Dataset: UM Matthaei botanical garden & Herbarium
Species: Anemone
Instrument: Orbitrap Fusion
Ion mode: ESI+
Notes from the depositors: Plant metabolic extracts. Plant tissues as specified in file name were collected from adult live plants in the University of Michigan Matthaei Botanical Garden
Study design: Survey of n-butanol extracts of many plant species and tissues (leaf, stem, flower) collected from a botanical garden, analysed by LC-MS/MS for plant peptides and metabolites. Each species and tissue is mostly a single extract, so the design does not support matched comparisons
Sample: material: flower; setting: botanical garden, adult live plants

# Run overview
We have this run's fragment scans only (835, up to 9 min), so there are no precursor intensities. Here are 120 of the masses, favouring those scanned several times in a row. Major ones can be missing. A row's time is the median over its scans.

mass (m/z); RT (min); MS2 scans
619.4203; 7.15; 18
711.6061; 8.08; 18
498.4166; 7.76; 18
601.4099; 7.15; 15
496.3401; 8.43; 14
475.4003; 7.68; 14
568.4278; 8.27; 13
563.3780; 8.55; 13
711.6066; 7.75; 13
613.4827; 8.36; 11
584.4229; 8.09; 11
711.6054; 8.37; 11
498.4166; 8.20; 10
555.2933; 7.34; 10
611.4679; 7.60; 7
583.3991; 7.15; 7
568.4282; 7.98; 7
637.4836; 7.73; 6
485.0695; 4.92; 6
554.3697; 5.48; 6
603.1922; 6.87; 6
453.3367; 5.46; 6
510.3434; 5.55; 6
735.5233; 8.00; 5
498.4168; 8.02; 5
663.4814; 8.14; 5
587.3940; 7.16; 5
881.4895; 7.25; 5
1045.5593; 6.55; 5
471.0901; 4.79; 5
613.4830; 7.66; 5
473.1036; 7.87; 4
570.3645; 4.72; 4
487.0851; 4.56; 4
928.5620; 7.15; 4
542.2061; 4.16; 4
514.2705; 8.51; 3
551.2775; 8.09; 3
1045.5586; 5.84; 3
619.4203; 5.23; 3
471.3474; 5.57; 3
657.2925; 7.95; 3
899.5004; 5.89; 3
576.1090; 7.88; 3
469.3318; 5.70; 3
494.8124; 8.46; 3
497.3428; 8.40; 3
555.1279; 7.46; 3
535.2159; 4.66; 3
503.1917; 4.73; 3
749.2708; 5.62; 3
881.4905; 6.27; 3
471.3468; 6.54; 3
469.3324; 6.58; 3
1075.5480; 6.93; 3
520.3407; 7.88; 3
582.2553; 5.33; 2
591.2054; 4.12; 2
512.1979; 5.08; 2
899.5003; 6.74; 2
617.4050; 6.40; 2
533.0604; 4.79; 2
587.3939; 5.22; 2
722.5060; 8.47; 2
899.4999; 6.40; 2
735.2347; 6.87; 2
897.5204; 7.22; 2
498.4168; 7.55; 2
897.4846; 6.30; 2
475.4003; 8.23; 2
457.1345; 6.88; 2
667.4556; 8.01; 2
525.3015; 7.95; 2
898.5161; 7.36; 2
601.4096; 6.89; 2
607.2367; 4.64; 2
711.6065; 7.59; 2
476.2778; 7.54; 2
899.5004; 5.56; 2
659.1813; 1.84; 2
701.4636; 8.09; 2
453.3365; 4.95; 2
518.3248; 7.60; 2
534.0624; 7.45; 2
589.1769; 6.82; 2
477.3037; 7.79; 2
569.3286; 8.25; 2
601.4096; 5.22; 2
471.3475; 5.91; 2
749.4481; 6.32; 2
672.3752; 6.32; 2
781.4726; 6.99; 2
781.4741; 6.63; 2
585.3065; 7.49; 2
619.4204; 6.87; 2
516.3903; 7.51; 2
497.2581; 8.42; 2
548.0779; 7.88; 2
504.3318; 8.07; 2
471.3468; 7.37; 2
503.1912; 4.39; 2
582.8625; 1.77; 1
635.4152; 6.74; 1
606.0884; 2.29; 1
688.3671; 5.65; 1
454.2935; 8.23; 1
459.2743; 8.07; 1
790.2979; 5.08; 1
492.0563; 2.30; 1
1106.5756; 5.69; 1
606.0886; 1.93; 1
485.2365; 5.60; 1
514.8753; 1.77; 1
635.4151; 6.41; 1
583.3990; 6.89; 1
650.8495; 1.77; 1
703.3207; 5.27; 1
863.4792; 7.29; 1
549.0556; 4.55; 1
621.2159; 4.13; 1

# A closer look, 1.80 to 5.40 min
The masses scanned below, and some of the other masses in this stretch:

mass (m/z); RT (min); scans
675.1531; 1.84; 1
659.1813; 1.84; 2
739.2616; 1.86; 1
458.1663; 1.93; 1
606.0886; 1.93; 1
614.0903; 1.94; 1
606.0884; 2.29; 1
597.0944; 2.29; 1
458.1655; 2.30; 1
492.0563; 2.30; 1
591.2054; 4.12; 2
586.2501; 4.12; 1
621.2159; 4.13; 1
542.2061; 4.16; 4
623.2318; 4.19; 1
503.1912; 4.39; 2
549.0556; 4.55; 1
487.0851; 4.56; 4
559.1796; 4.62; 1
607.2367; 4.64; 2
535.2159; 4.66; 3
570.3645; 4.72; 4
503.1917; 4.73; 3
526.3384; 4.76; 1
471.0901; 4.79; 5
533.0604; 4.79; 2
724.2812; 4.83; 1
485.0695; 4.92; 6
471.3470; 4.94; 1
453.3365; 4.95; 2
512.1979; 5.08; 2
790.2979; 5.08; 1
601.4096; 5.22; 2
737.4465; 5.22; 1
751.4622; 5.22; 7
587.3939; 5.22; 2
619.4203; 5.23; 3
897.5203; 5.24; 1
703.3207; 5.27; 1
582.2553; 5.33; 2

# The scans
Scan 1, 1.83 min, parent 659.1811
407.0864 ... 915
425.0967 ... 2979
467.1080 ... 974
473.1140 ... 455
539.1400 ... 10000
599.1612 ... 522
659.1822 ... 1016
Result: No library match. Tentative formulas, best first: C22H36N4O17P+, score 0.53. If right, neutral C22H35N4O17P, [M+H]+. Assuming C22H36N4O17P+: assigned ions: 599.1612 C20H32N4O15P+, 467.1080 C16H24N2O12P+, 425.0967 C14H22N2O11P+, 407.0864 C14H20N2O10P+.

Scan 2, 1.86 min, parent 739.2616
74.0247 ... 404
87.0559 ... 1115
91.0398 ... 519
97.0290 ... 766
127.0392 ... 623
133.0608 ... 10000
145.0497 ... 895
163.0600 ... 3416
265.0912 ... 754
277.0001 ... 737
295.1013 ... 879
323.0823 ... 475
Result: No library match. Formula: undetermined. Low-mass fragments fit 127.0392 C6H7O3+, 97.0290 C5H5O2+, 91.0398 C3H7O3+, 87.0559 C3H7N2O+.

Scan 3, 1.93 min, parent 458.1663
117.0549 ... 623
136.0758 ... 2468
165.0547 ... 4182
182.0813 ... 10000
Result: Ion formula C20H28NO11+; adduct and structure open. (p = 0.99). Likely class: Carboxylic acids and derivatives.
Peak assignments:
- m/z 117.0549 C5H9O3+
- m/z 136.0758 C8H10NO+
- m/z 165.0547 C9H9O3+
- m/z 182.0813 C9H12NO3+

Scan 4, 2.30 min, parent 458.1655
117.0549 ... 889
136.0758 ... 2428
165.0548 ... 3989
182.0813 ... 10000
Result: Ion formula C20H28NO11+; adduct and structure open. (p = 0.99). Likely class: Carboxylic acids and derivatives.
Peak assignments:
- m/z 117.0549 C5H9O3+
- m/z 136.0758 C8H10NO+
- m/z 165.0548 C9H9O3+
- m/z 182.0813 C9H12NO3+

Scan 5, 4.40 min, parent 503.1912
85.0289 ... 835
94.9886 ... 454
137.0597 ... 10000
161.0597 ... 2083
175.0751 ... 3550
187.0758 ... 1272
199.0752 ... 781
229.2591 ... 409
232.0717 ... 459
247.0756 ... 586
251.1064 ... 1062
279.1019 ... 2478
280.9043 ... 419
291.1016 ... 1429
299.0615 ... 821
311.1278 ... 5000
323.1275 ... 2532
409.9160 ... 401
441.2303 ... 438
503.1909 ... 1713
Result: Ion formula C26H31O10+; adduct and structure open. (p = 1.00).
Peak assignments:
- m/z 85.0289 C4H5O2+
- m/z 137.0597 C8H9O2+
- m/z 161.0597 C10H9O2+
- m/z 175.0751 C11H11O2+
- m/z 187.0758 C12H11O2+
- m/z 199.0752 C13H11O2+
- m/z 247.0756 C17H11O2+
- m/z 251.1064 C17H15O2+
- m/z 279.1019 C18H15O3+
- m/z 291.1016 C19H15O3+
- m/z 311.1278 C19H19O4+ loss of C7H12O6
- m/z 323.1275 C20H19O4+ loss of C6H12O6
- m/z 503.1909 precursor

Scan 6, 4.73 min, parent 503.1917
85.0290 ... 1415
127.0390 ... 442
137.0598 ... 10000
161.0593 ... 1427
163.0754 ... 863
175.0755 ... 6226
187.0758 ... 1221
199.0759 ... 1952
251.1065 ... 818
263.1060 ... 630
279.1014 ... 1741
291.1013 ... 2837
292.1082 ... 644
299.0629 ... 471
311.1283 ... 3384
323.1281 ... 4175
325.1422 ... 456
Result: Ion formula C26H31O10+; adduct and structure open. (p = 1.00).
Peak assignments:
- m/z 85.0290 C4H5O2+
- m/z 127.0390 C6H7O3+
- m/z 137.0598 C8H9O2+
- m/z 161.0593 C10H9O2+
- m/z 163.0754 C10H11O2+
- m/z 175.0755 C11H11O2+
- m/z 187.0758 C12H11O2+
- m/z 199.0759 C13H11O2+
- m/z 251.1065 C17H15O2+
- m/z 263.1060 C18H15O2+
- m/z 279.1014 C18H15O3+
- m/z 291.1013 C19H15O3+
- m/z 311.1283 C19H19O4+ loss of C7H12O6
- m/z 323.1281 C20H19O4+ loss of C6H12O6
- m/z 325.1422 C20H21O4+ loss of C6H10O6

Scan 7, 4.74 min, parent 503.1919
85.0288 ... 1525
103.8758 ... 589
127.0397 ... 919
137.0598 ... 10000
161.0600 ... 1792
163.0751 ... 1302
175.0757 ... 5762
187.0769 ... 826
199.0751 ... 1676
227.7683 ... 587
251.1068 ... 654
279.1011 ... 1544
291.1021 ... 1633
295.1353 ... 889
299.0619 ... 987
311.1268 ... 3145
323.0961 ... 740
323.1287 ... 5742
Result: Ion formula C26H31O10+; adduct and structure open. (p = 1.00).
Peak assignments:
- m/z 85.0288 C4H5O2+
- m/z 127.0397 C6H7O3+
- m/z 137.0598 C8H9O2+
- m/z 161.0600 C10H9O2+
- m/z 163.0751 C10H11O2+
- m/z 175.0757 C11H11O2+
- m/z 199.0751 C13H11O2+
- m/z 251.1068 C17H15O2+
- m/z 279.1011 C18H15O3+
- m/z 291.1021 C19H15O3+
- m/z 311.1268 C19H19O4+ loss of C7H12O6
- m/z 323.0961 C12H19O10+ loss of C14H12
- m/z 323.1287 C20H19O4+ loss of C6H12O6

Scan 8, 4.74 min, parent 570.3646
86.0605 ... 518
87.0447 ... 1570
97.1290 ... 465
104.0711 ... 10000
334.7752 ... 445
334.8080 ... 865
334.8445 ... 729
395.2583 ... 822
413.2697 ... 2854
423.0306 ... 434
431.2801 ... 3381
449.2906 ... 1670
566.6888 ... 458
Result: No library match. Formula: undetermined. Low-mass fragments fit 104.0711 C4H10NO2+, 87.0447 C4H7O2+, 86.0605 C4H8NO+.

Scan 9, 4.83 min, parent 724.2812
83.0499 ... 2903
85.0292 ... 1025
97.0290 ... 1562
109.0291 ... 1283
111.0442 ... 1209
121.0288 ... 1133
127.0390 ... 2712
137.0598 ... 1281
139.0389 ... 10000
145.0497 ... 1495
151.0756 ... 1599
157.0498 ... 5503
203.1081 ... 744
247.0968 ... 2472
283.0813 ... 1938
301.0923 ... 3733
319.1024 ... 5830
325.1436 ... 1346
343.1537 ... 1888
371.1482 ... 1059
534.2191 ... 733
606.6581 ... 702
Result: C34H46NO16+; most likely C34H42O16 as [M+NH4]+. No structure assigned. (p = 0.99). Likely class: Lignan glycosides.
Peak assignments:
- m/z 83.0499 C5H7O+
- m/z 85.0292 C4H5O2+
- m/z 97.0290 C5H5O2+
- m/z 109.0291 C6H5O2+
- m/z 111.0442 C6H7O2+
- m/z 121.0288 C7H5O2+
- m/z 127.0390 C6H7O3+
- m/z 137.0598 C8H9O2+
- m/z 139.0389 C7H7O3+
- m/z 145.0497 C6H9O4+
- m/z 151.0756 C9H11O2+
- m/z 157.0498 C7H9O4+
- m/z 247.0968 C14H15O4+
- m/z 283.0813 C13H15O7+
- m/z 301.0923 C13H17O8+
- m/z 319.1024 C13H19O9+
- m/z 325.1436 C20H21O4+
- m/z 343.1537 C20H23O5+
- m/z 371.1482 C21H23O6+
- m/z 534.2191 C23H36NO13+ loss of C11H10O3

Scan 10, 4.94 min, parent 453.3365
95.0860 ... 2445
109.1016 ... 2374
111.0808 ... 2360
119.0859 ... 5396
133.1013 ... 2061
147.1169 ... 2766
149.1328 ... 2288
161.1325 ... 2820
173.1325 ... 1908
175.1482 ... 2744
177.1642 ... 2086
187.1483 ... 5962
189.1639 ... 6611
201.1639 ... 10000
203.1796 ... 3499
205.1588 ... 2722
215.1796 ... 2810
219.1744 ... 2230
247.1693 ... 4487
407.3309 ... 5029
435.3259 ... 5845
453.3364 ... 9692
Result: Ion formula C30H45O3+; adduct and structure open. (p = 1.00).
Peak assignments:
- m/z 95.0860 C7H11+
- m/z 109.1016 C8H13+
- m/z 111.0808 C7H11O+
- m/z 119.0859 C9H11+
- m/z 133.1013 C10H13+
- m/z 147.1169 C11H15+
- m/z 149.1328 C11H17+
- m/z 161.1325 C12H17+
- m/z 173.1325 C13H17+
- m/z 175.1482 C13H19+
- m/z 177.1642 C13H21+
- m/z 187.1483 C14H19+
- m/z 189.1639 C14H21+
- m/z 201.1639 C15H21+
- m/z 203.1796 C15H23+
- m/z 205.1588 C14H21O+
- m/z 215.1796 C16H23+
- m/z 219.1744 C15H23O+
- m/z 247.1693 C16H23O2+
- m/z 407.3309 C29H43O+ loss of CH2O2
- m/z 435.3259 C30H43O2+ loss of H2O
- m/z 453.3364 precursor

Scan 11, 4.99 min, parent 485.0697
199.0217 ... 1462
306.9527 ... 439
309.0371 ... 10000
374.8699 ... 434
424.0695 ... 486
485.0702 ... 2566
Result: Ion formula C21H18NaO12+; adduct and structure open. (p = 0.94).
Peak assignments:
- m/z 199.0217 C6H8NaO6+
- m/z 309.0371 C15H10NaO6+ loss of C6H8O6
- m/z 485.0702 precursor
Candidates for C21H18O12 [M+Na]+, with the chance of each:
- kaempferol 5-O-glucuronide, O=C(O)C1OC(Oc2cc(O)cc3oc(-c4ccc(O)cc4)c(O)c(=O)c23)C(O)C(O)C1O, p=0.22
- O=C(O)C1OC(Oc2c(-c3ccc(O)c(O)c3)oc3cccc(O)c3c2=O)C(O)C(O)C1O, p=0.09
- O=C1C(=Cc2ccc(O)c(O)c2)Oc2cc(OC3OC(C(=O)O)C(O)C(O)C3O)cc(O)c21, p=0.03
- not listed, p=0.66

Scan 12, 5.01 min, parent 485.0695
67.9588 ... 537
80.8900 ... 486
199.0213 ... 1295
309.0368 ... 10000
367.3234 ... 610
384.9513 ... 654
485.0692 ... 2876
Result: Ion formula C21H18NaO12+; adduct and structure open. (p = 0.90).
Peak assignments:
- m/z 199.0213 C6H8NaO6+
- m/z 309.0368 C15H10NaO6+ loss of C6H8O6
- m/z 485.0692 precursor
Candidates for C21H18O12 [M+Na]+, with the chance of each:
- kaempferol 5-O-glucuronide, O=C(O)C1OC(Oc2cc(O)cc3oc(-c4ccc(O)cc4)c(O)c(=O)c23)C(O)C(O)C1O, p=0.22
- O=C(O)C1OC(Oc2c(-c3ccc(O)c(O)c3)oc3cccc(O)c3c2=O)C(O)C(O)C1O, p=0.08
- O=C1C(=Cc2ccc(O)c(O)c2)Oc2cc(OC3OC(C(=O)O)C(O)C(O)C3O)cc(O)c21, p=0.03
- not listed, p=0.67

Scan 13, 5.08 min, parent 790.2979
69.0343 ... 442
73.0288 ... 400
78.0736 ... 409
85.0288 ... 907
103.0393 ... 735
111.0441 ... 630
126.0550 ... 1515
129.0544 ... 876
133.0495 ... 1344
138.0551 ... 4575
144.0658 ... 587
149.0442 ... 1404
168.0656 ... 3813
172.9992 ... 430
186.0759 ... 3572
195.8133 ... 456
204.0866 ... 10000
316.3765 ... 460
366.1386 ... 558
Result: Ion formula C31H52NO22+; adduct and structure open. (p = 0.92).
Peak assignments:
- m/z 69.0343 C4H5O+
- m/z 73.0288 C3H5O2+
- m/z 85.0288 C4H5O2+
- m/z 103.0393 C4H7O3+
- m/z 111.0441 C6H7O2+
- m/z 126.0550 C6H8NO2+
- m/z 129.0544 C6H9O3+
- m/z 133.0495 C5H9O4+
- m/z 138.0551 C7H8NO2+
- m/z 144.0658 C6H10NO3+
- m/z 149.0442 C5H9O5+
- m/z 168.0656 C8H10NO3+
- m/z 186.0759 C8H12NO4+
- m/z 204.0866 C8H14NO5+
- m/z 366.1386 C14H24NO10+

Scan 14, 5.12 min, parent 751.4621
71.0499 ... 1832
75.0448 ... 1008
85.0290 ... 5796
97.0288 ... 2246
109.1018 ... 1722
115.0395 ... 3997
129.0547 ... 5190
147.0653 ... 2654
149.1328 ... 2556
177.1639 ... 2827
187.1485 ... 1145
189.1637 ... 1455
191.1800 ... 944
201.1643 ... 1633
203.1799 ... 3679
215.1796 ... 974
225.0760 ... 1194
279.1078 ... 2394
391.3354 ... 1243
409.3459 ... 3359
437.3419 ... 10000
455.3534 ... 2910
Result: alpha-Hederin, C41H66O12, [M+H]+, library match (level 2). SMILES CC1OC(OC2C(OC3CCC4(C)C(CCC5(C)C4CC=C4C6CC(C)(C)CCC6(C(=O)O)CCC45C)C3(C)CO)OCC(O)C2O)C(O)C(O)C1O Ambiguous: Pulchinenoside A (C=C(C)C1CCC2(C(=O)O)CCC3(C)C(CCC4C5(C)CCC(OC6OCC(O)C(O)C6OC6OC(C)C(O)C(O)C6O)C(C)(CO)C5CCC43C)C12) fits too.
Peak assignments:
- m/z 71.0499 C4H7O+
- m/z 85.0290 C4H5O2+
- m/z 97.0288 C5H5O2+
- m/z 109.1018 C8H13+
- m/z 115.0395 C5H7O3+
- m/z 129.0547 C6H9O3+
- m/z 147.0653 C6H11O4+
- m/z 149.1328 C11H17+
- m/z 177.1639 C13H21+
- m/z 189.1637 C14H21+
- m/z 191.1800 C14H23+
- m/z 201.1643 C15H21+
- m/z 203.1799 C15H23+
- m/z 215.1796 C16H23+
- m/z 225.0760 C11H13O5+
- m/z 279.1078 C11H19O8+
- m/z 409.3459 C29H45O+
- m/z 437.3419 C30H45O2+
- m/z 455.3534 C30H47O3+

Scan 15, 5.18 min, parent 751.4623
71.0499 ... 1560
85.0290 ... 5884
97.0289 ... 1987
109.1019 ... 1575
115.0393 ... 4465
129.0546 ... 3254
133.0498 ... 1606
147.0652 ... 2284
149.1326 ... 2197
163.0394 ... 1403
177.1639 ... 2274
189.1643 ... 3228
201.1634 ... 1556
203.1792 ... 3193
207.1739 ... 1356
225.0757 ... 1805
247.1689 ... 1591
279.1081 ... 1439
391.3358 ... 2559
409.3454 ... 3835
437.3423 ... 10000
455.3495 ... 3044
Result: Tentative: alpha-Hederin (C41H66O12, [M+H]+), CC1OC(OC2C(OC3CCC4(C)C(CCC5(C)C4CC=C4C6CC(C)(C)CCC6(C(=O)O)CCC45C)C3(C)CO)OCC(O)C2O)C(O)C(O)C1O, or a close isomer.
Peak assignments:
- m/z 71.0499 C4H7O+
- m/z 85.0290 C4H5O2+
- m/z 97.0289 C5H5O2+
- m/z 109.1019 C8H13+
- m/z 115.0393 C5H7O3+
- m/z 129.0546 C6H9O3+
- m/z 147.0652 C6H11O4+
- m/z 149.1326 C11H17+
- m/z 177.1639 C13H21+
- m/z 189.1643 C14H21+
- m/z 201.1634 C15H21+
- m/z 203.1792 C15H23+
- m/z 207.1739 C14H23O+
- m/z 225.0757 C11H13O5+
- m/z 247.1689 C16H23O2+
- m/z 279.1081 C11H19O8+
- m/z 409.3454 C29H45O+
- m/z 437.3423 C30H45O2+

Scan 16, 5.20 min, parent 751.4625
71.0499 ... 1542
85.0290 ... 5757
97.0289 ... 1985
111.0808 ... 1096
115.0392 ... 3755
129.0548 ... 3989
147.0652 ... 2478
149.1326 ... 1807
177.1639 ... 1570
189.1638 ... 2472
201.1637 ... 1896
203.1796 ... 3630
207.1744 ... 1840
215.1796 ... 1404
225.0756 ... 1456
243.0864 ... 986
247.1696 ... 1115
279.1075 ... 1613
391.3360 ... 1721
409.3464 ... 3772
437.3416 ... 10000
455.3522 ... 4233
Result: [M+H]+, C41H66O12, CC1OC(OC2C(OC3CCC4(C)C(CCC5(C)C4CC=C4C6CC(C)(C)CCC6(C(=O)O)CCC45C)C3(C)CO)OCC(O)C2O)C(O)C(O)C1O, alpha-Hederin [level 2] Stereochemistry is not determined.
Peak assignments:
- m/z 71.0499 C4H7O+
- m/z 85.0290 C4H5O2+
- m/z 97.0289 C5H5O2+
- m/z 111.0808 C7H11O+
- m/z 115.0392 C5H7O3+
- m/z 129.0548 C6H9O3+
- m/z 147.0652 C6H11O4+
- m/z 149.1326 C11H17+
- m/z 177.1639 C13H21+
- m/z 189.1638 C14H21+
- m/z 201.1637 C15H21+
- m/z 203.1796 C15H23+
- m/z 207.1744 C14H23O+
- m/z 215.1796 C16H23+
- m/z 225.0756 C11H13O5+
- m/z 243.0864 C11H15O6+
- m/z 247.1696 C16H23O2+
- m/z 279.1075 C11H19O8+
- m/z 409.3464 C29H45O+
- m/z 437.3416 C30H45O2+
- m/z 455.3522 C30H47O3+

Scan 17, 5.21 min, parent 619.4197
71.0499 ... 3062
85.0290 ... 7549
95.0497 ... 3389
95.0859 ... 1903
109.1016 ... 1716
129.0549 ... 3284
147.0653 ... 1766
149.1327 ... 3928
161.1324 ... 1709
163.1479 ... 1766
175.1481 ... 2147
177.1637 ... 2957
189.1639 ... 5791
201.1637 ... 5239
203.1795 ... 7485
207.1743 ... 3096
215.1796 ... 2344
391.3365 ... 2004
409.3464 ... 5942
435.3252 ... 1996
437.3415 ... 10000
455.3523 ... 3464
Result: Tentatively CC1OC(OC2CCC3(C)C(CCC4(C)C3CC=C3C5CC(C)(C)CCC5(C(=O)O)CCC34C)C2(C)CO)C(O)C(O)C1O or a related isomer (C36H58O8, [M+H]+). (p = 0.51). Likely class: Prenol lipids.
Peak assignments:
- m/z 71.0499 C4H7O+
- m/z 85.0290 C4H5O2+
- m/z 95.0497 C6H7O+
- m/z 95.0859 C7H11+
- m/z 109.1016 C8H13+
- m/z 129.0549 C6H9O3+
- m/z 147.0653 C6H11O4+
- m/z 149.1327 C11H17+
- m/z 161.1324 C12H17+
- m/z 163.1479 C12H19+
- m/z 175.1481 C13H19+
- m/z 177.1637 C13H21+
- m/z 189.1639 C14H21+
- m/z 201.1637 C15H21+
- m/z 203.1795 C15H23+
- m/z 207.1743 C14H23O+
- m/z 215.1796 C16H23+
- m/z 391.3365 C29H43+
- m/z 409.3464 C29H45O+
- m/z 437.3415 C30H45O2+ loss of C6H14O6
- m/z 455.3523 C30H47O3+ loss of C6H12O5
Candidates for C36H58O8 [M+H]+, with the chance of each:
- CC1OC(OC2CCC3(C)C(CCC4(C)C3CC=C3C5CC(C)(C)CCC5(C(=O)O)CCC34C)C2(C)CO)C(O)C(O)C1O, p=0.08
- CC1OC(OC(=O)C23CCC(C)(C)CC2C2=CCC4C5(C)CCC(O)C(C)(CO)C5CCC4(C)C2(C)CC3)C(O)C(O)C1O (in silico), p=0.06
- CC(O)C(O)C(O)C(O)C1OCC2(C)C(CCC3(C)C2CCC2(C)C3CC=C3C4CC(C)(C)CCC4(C(=O)O)CCC32C)O1, p=0.05
- not listed, p=0.81

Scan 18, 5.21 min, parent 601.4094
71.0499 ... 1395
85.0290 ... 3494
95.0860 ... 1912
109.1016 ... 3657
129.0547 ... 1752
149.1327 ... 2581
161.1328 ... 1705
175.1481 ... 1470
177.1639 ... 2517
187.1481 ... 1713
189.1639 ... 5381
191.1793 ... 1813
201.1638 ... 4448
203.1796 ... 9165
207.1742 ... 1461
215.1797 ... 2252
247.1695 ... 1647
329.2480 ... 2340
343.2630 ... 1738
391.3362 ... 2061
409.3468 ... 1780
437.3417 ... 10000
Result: Appears at about the same time as scan 17, and together they fit one molecule, C36H58O8, as [M+H]+ there and [M+H-H2O]+ here. That would make the ion C36H57O7+.
Peak assignments:
- m/z 71.0499 C4H7O+
- m/z 85.0290 C4H5O2+
- m/z 95.0860 C7H11+
- m/z 109.1016 C8H13+
- m/z 129.0547 C6H9O3+
- m/z 149.1327 C11H17+
- m/z 161.1328 C12H17+
- m/z 175.1481 C13H19+
- m/z 177.1639 C13H21+
- m/z 187.1481 C14H19+
- m/z 189.1639 C14H21+
- m/z 191.1793 C14H23+
- m/z 201.1638 C15H21+
- m/z 203.1796 C15H23+
- m/z 207.1742 C14H23O+
- m/z 215.1797 C16H23+
- m/z 247.1695 C16H23O2+
- m/z 329.2480 C22H33O2+
- m/z 343.2630 C23H35O2+
- m/z 391.3362 C29H43+
- m/z 409.3468 C29H45O+ loss of C7H12O6
- m/z 437.3417 C30H45O2+ loss of C6H12O5
Candidates for C36H58O8 [M+H-H2O]+, with the chance of each:
- CC1OC(OC2CCC3(C)C(CCC4(C)C3CC=C3C5CC(C)(C)CCC5(C(=O)O)CCC34C)C2(C)CO)C(O)C(O)C1O, p=0.09
- CC1OC(OC(=O)C23CCC(C)(C)CC2C2=CCC4C5(C)CCC(O)C(C)(CO)C5CCC4(C)C2(C)CC3)C(O)C(O)C1O (in silico), p=0.03
- not listed, p=0.88

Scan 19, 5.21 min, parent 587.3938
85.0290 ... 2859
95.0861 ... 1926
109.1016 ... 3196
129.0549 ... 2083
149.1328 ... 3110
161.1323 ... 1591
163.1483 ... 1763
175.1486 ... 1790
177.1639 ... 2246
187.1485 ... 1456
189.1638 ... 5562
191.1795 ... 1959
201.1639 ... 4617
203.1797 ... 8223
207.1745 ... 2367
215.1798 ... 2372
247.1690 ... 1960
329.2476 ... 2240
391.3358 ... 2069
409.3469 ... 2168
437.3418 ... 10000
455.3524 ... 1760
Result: Ion formula C35H55O7+; adduct and structure open. (p = 0.92).
Peak assignments:
- m/z 85.0290 C4H5O2+
- m/z 95.0861 C7H11+
- m/z 109.1016 C8H13+
- m/z 129.0549 C6H9O3+
- m/z 149.1328 C11H17+
- m/z 161.1323 C12H17+
- m/z 163.1483 C12H19+
- m/z 175.1486 C13H19+
- m/z 177.1639 C13H21+
- m/z 187.1485 C14H19+
- m/z 189.1638 C14H21+
- m/z 191.1795 C14H23+
- m/z 201.1639 C15H21+
- m/z 203.1797 C15H23+
- m/z 207.1745 C14H23O+
- m/z 215.1798 C16H23+
- m/z 247.1690 C16H23O2+
- m/z 329.2476 C22H33O2+
- m/z 391.3358 C29H43+ loss of C6H12O7
- m/z 409.3469 C29H45O+ loss of C6H10O6
- m/z 437.3418 C30H45O2+ loss of C5H10O5
- m/z 455.3524 C30H47O3+ loss of C5H8O4

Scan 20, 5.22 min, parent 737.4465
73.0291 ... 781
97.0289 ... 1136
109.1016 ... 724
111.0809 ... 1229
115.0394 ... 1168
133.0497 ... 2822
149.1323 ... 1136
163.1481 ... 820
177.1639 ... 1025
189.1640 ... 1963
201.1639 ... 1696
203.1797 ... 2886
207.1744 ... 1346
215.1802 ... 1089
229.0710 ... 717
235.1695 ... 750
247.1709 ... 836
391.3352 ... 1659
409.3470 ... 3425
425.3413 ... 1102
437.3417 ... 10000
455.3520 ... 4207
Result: Tentatively CC1(C)CCC2(C(=O)O)CCC3(C)C(=CCC4C5(C)CCC(OC6OCC(O)C(O)C6OC6OCC(O)C(O)C6O)C(C)(CO)C5CCC43C)C2C1 or a related isomer (C40H64O12, [M+H]+). (p = 0.52).
Peak assignments:
- m/z 73.0291 C3H5O2+
- m/z 97.0289 C5H5O2+
- m/z 109.1016 C8H13+
- m/z 111.0809 C7H11O+
- m/z 115.0394 C5H7O3+
- m/z 133.0497 C5H9O4+
- m/z 149.1323 C11H17+
- m/z 163.1481 C12H19+
- m/z 177.1639 C13H21+
- m/z 189.1640 C14H21+
- m/z 201.1639 C15H21+
- m/z 203.1797 C15H23+
- m/z 207.1744 C14H23O+
- m/z 215.1802 C16H23+
- m/z 229.0710 C10H13O6+
- m/z 235.1695 C15H23O2+
- m/z 391.3352 C29H43+
- m/z 409.3470 C29H45O+
- m/z 425.3413 C29H45O2+
- m/z 437.3417 C30H45O2+
- m/z 455.3520 C30H47O3+
Candidates for C40H64O12 [M+H]+, with the chance of each:
- CC1(C)CCC2(C(=O)O)CCC3(C)C(=CCC4C5(C)CCC(OC6OCC(O)C(O)C6OC6OCC(O)C(O)C6O)C(C)(CO)C5CCC43C)C2C1, p=0.11
- not listed, p=0.89

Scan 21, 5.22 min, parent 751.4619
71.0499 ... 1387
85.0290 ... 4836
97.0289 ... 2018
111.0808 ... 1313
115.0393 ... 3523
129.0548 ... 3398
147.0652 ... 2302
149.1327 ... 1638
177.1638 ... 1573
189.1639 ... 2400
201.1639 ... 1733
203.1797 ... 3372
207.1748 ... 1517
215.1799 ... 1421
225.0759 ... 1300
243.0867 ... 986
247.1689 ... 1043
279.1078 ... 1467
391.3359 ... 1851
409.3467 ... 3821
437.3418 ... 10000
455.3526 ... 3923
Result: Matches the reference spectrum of alpha-Hederin. Formula C41H66O12, ion [M+H]+, structure CC1OC(OC2C(OC3CCC4(C)C(CCC5(C)C4CC=C4C6CC(C)(C)CCC6(C(=O)O)CCC45C)C3(C)CO)OCC(O)C2O)C(O)C(O)C1O. Stereochemistry is not determined.
Peak assignments:
- m/z 71.0499 C4H7O+
- m/z 85.0290 C4H5O2+
- m/z 97.0289 C5H5O2+
- m/z 111.0808 C7H11O+
- m/z 115.0393 C5H7O3+
- m/z 129.0548 C6H9O3+
- m/z 147.0652 C6H11O4+
- m/z 149.1327 C11H17+
- m/z 177.1638 C13H21+
- m/z 189.1639 C14H21+
- m/z 201.1639 C15H21+
- m/z 203.1797 C15H23+
- m/z 207.1748 C14H23O+
- m/z 215.1799 C16H23+
- m/z 225.0759 C11H13O5+
- m/z 243.0867 C11H15O6+
- m/z 247.1689 C16H23O2+
- m/z 279.1078 C11H19O8+
- m/z 409.3467 C29H45O+
- m/z 437.3418 C30H45O2+
- m/z 455.3526 C30H47O3+

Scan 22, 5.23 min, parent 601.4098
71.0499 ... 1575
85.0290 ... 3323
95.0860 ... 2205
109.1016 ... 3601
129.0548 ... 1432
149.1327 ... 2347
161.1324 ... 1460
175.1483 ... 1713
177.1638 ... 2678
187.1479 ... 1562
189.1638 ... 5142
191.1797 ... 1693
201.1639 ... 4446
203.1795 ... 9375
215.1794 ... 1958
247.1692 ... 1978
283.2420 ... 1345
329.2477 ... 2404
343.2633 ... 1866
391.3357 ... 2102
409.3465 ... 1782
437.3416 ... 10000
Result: Elutes with scan 17, and together they fit one molecule, C36H58O8, as [M+H]+ there and [M+H-H2O]+ here. So this ion is probably C36H57O7+.
Peak assignments:
- m/z 71.0499 C4H7O+
- m/z 85.0290 C4H5O2+
- m/z 95.0860 C7H11+
- m/z 109.1016 C8H13+
- m/z 129.0548 C6H9O3+
- m/z 149.1327 C11H17+
- m/z 161.1324 C12H17+
- m/z 175.1483 C13H19+
- m/z 177.1638 C13H21+
- m/z 187.1479 C14H19+
- m/z 189.1638 C14H21+
- m/z 191.1797 C14H23+
- m/z 201.1639 C15H21+
- m/z 203.1795 C15H23+
- m/z 215.1794 C16H23+
- m/z 247.1692 C16H23O2+
- m/z 283.2420 C21H31+
- m/z 329.2477 C22H33O2+
- m/z 343.2633 C23H35O2+
- m/z 391.3357 C29H43+
- m/z 409.3465 C29H45O+ loss of C7H12O6
- m/z 437.3416 C30H45O2+ loss of C6H12O5
Candidates for C36H58O8 [M+H-H2O]+, with the chance of each:
- CC1OC(OC2CCC3(C)C(CCC4(C)C3CC=C3C5CC(C)(C)CCC5(C(=O)O)CCC34C)C2(C)CO)C(O)C(O)C1O, p=0.09
- CC1OC(OC(=O)C23CCC(C)(C)CC2C2=CCC4C5(C)CCC(O)C(C)(CO)C5CCC4(C)C2(C)CC3)C(O)C(O)C1O (in silico), p=0.03
- not listed, p=0.88

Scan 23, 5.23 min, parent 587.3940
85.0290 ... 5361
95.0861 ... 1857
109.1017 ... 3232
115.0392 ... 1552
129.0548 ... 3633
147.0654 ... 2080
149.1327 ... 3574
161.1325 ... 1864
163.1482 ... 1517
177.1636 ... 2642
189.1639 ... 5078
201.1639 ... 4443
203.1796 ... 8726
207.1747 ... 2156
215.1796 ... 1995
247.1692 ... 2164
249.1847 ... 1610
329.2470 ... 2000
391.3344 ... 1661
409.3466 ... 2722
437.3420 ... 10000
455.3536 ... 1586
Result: Ion formula C35H55O7+; adduct and structure open. (p = 0.92).
Peak assignments:
- m/z 85.0290 C4H5O2+
- m/z 95.0861 C7H11+
- m/z 109.1017 C8H13+
- m/z 115.0392 C5H7O3+
- m/z 129.0548 C6H9O3+
- m/z 147.0654 C6H11O4+
- m/z 149.1327 C11H17+
- m/z 161.1325 C12H17+
- m/z 163.1482 C12H19+
- m/z 177.1636 C13H21+
- m/z 189.1639 C14H21+
- m/z 201.1639 C15H21+
- m/z 203.1796 C15H23+
- m/z 207.1747 C14H23O+
- m/z 215.1796 C16H23+
- m/z 247.1692 C16H23O2+
- m/z 249.1847 C16H25O2+
- m/z 329.2470 C22H33O2+
- m/z 391.3344 C29H43+ loss of C6H12O7
- m/z 409.3466 C29H45O+ loss of C6H10O6
- m/z 437.3420 C30H45O2+ loss of C5H10O5
- m/z 455.3536 C30H47O3+ loss of C5H8O4

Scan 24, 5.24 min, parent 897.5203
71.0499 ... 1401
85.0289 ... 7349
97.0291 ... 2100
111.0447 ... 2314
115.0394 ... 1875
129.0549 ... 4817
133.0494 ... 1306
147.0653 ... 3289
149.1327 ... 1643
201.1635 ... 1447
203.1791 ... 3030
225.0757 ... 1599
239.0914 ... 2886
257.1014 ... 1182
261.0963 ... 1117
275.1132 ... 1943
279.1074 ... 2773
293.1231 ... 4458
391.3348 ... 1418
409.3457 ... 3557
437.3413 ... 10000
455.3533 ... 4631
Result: Tentatively CC1OC(OC2C(O)C(C)OC(OC3C(OC4CCC5(C)C(CCC6(C)C5CC=C5C7CC(C)(C)CCC7(C(=O)O)CCC56C)C4(C)CO)OCC(O)C3O)C2O)C(O)C(O)C1O or a related isomer (C47H76O16, [M+H]+). (p = 0.52).
Peak assignments:
- m/z 71.0499 C4H7O+
- m/z 85.0289 C4H5O2+
- m/z 97.0291 C5H5O2+
- m/z 111.0447 C6H7O2+
- m/z 115.0394 C5H7O3+
- m/z 129.0549 C6H9O3+
- m/z 133.0494 C5H9O4+
- m/z 147.0653 C6H11O4+
- m/z 149.1327 C11H17+
- m/z 201.1635 C15H21+
- m/z 203.1791 C15H23+
- m/z 225.0757 C11H13O5+
- m/z 239.0914 C12H15O5+
- m/z 257.1014 C12H17O6+
- m/z 261.0963 C11H17O7+
- m/z 275.1132 C12H19O7+
- m/z 279.1074 C11H19O8+
- m/z 293.1231 C12H21O8+
- m/z 391.3348 C29H43+
- m/z 409.3457 C29H45O+
- m/z 437.3413 C30H45O2+
- m/z 455.3533 C30H47O3+
Candidates for C47H76O16 [M+H]+, with the chance of each:
- CC1OC(OC2C(O)C(C)OC(OC3C(OC4CCC5(C)C(CCC6(C)C5CC=C5C7CC(C)(C)CCC7(C(=O)O)CCC56C)C4(C)CO)OCC(O)C3O)C2O)C(O)C(O)C1O, p=0.18
- not listed, p=0.82

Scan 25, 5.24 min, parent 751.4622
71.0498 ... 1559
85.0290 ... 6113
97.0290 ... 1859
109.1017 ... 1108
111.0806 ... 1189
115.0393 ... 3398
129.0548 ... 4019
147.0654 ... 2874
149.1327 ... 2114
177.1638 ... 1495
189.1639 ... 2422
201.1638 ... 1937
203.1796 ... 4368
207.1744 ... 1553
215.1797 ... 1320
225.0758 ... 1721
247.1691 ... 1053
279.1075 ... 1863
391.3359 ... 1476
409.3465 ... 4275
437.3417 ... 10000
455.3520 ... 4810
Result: [M+H]+ of alpha-Hederin (C41H66O12); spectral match. CC1OC(OC2C(OC3CCC4(C)C(CCC5(C)C4CC=C4C6CC(C)(C)CCC6(C(=O)O)CCC45C)C3(C)CO)OCC(O)C2O)C(O)C(O)C1O Isomers are not excluded.
Peak assignments:
- m/z 71.0498 C4H7O+
- m/z 85.0290 C4H5O2+
- m/z 97.0290 C5H5O2+
- m/z 109.1017 C8H13+
- m/z 111.0806 C7H11O+
- m/z 115.0393 C5H7O3+
- m/z 129.0548 C6H9O3+
- m/z 147.0654 C6H11O4+
- m/z 149.1327 C11H17+
- m/z 177.1638 C13H21+
- m/z 189.1639 C14H21+
- m/z 201.1638 C15H21+
- m/z 203.1796 C15H23+
- m/z 207.1744 C14H23O+
- m/z 215.1797 C16H23+
- m/z 225.0758 C11H13O5+
- m/z 247.1691 C16H23O2+
- m/z 279.1075 C11H19O8+
- m/z 409.3465 C29H45O+
- m/z 437.3417 C30H45O2+
- m/z 455.3520 C30H47O3+

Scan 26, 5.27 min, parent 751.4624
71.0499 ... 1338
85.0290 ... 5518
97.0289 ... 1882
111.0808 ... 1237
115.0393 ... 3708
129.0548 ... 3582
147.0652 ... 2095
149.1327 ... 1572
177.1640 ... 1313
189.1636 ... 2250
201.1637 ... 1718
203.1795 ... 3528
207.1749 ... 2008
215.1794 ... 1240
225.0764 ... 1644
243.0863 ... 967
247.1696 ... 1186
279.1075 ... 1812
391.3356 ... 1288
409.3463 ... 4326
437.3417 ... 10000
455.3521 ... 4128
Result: C41H66O12, seen as [M+H]+. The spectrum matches alpha-Hederin, CC1OC(OC2C(OC3CCC4(C)C(CCC5(C)C4CC=C4C6CC(C)(C)CCC6(C(=O)O)CCC45C)C3(C)CO)OCC(O)C2O)C(O)C(O)C1O (MSI level 2). Isomers are not excluded.
Peak assignments:
- m/z 71.0499 C4H7O+
- m/z 85.0290 C4H5O2+
- m/z 97.0289 C5H5O2+
- m/z 111.0808 C7H11O+
- m/z 115.0393 C5H7O3+
- m/z 129.0548 C6H9O3+
- m/z 147.0652 C6H11O4+
- m/z 149.1327 C11H17+
- m/z 177.1640 C13H21+
- m/z 189.1636 C14H21+
- m/z 201.1637 C15H21+
- m/z 203.1795 C15H23+
- m/z 207.1749 C14H23O+
- m/z 215.1794 C16H23+
- m/z 225.0764 C11H13O5+
- m/z 243.0863 C11H15O6+
- m/z 247.1696 C16H23O2+
- m/z 279.1075 C11H19O8+
- m/z 409.3463 C29H45O+
- m/z 437.3417 C30H45O2+
- m/z 455.3521 C30H47O3+

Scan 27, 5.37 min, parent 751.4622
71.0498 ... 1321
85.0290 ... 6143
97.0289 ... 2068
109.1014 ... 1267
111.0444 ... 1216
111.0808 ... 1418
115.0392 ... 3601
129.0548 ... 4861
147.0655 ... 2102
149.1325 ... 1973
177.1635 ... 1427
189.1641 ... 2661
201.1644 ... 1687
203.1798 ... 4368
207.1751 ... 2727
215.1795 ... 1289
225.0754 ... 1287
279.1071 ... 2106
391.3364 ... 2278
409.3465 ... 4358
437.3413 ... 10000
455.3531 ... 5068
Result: Putatively alpha-Hederin (C41H66O12, [M+H]+): CC1OC(OC2C(OC3CCC4(C)C(CCC5(C)C4CC=C4C6CC(C)(C)CCC6(C(=O)O)CCC45C)C3(C)CO)OCC(O)C2O)C(O)C(O)C1O A positional isomer or stereoisomer could give the same spectrum.
Peak assignments:
- m/z 71.0498 C4H7O+
- m/z 85.0290 C4H5O2+
- m/z 97.0289 C5H5O2+
- m/z 109.1014 C8H13+
- m/z 111.0444 C6H7O2+
- m/z 111.0808 C7H11O+
- m/z 115.0392 C5H7O3+
- m/z 129.0548 C6H9O3+
- m/z 147.0655 C6H11O4+
- m/z 149.1325 C11H17+
- m/z 177.1635 C13H21+
- m/z 189.1641 C14H21+
- m/z 201.1644 C15H21+
- m/z 203.1798 C15H23+
- m/z 207.1751 C14H23O+
- m/z 215.1795 C16H23+
- m/z 225.0754 C11H13O5+
- m/z 279.1071 C11H19O8+
- m/z 409.3465 C29H45O+
- m/z 437.3413 C30H45O2+
- m/z 455.3531 C30H47O3+

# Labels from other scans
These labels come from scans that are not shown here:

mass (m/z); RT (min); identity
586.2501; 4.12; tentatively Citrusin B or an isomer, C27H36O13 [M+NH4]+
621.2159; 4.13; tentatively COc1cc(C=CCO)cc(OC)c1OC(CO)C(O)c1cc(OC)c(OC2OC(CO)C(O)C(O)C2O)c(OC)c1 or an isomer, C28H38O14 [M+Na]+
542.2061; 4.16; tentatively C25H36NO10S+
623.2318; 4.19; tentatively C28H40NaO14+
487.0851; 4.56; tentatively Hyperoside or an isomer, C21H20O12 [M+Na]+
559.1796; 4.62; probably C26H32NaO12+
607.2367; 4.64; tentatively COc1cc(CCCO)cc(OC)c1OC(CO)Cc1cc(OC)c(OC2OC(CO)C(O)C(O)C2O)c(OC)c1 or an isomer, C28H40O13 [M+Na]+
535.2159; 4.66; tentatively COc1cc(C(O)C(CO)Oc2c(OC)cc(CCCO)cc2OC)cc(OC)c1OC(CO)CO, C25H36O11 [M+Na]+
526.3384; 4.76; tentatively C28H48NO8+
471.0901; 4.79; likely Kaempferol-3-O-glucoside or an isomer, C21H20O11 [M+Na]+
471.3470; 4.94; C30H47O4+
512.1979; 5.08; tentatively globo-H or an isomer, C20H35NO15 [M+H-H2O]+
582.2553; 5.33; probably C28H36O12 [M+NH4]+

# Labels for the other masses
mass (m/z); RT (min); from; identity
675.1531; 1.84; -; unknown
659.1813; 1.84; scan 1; unknown
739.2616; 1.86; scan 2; unknown
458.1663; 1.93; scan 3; C20H28NO11+
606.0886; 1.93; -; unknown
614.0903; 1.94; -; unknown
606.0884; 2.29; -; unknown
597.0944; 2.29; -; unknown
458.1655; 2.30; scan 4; C20H28NO11+
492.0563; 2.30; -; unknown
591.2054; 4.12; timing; probably [M+Na]+ of the molecule that gives 586.2501 (tentatively Citrusin B or an isomer)
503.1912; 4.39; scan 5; C26H31O10+
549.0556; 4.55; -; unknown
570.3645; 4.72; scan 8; unknown
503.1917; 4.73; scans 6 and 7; C26H31O10+
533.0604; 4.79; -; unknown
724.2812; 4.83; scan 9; probably C34H42O16 [M+NH4]+
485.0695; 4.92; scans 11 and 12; C21H18NaO12+
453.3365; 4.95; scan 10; C30H45O3+
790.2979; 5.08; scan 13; C31H52NO22+
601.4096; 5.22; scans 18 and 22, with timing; probably [M+H-H2O]+ of the molecule that gives 619.4203 (C36H58O8)
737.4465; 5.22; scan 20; tentatively CC1(C)CCC2(C(=O)O)CCC3(C)C(=CCC4C5(C)CCC(OC6OCC(O)C(O)C6OC6OCC(O)C(O)C6O)C(C)(CO)C5CCC43C)C2C1 or an isomer, C40H64O12 [M+H]+
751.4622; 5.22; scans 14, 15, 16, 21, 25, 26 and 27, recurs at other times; putatively alpha-Hederin or an isomer, C41H66O12 [M+H]+ (perhaps background, or a peak's tail)
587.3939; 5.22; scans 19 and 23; C35H55O7+
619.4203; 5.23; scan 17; tentatively CC1OC(OC2CCC3(C)C(CCC4(C)C3CC=C3C5CC(C)(C)CCC5(C(=O)O)CCC34C)C2(C)CO)C(O)C(O)C1O or an isomer, C36H58O8 [M+H]+
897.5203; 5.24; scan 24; tentatively CC1OC(OC2C(O)C(C)OC(OC3C(OC4CCC5(C)C(CCC6(C)C5CC=C5C7CC(C)(C)CCC7(C(=O)O)CCC56C)C4(C)CO)OCC(O)C3O)C2O)C(O)C(O)C1O or an isomer, C47H76O16 [M+H]+
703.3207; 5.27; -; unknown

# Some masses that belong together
- At 4.12 min, 2 masses probably come from one molecule, tentatively Citrusin B or an isomer (C27H36O13): 586.2501 [M+NH4]+ and 591.2054 [M+Na]+.
- At 5.23 min, 2 masses probably come from one molecule, tentatively CC1OC(OC2CCC3(C)C(CCC4(C)C3CC=C3C5CC(C)(C)CCC5(C(=O)O)CCC34C)C2(C)CO)C(O)C(O)C1O or an isomer (C36H58O8): 619.4203 [M+H]+ and 601.4096 [M+H-H2O]+.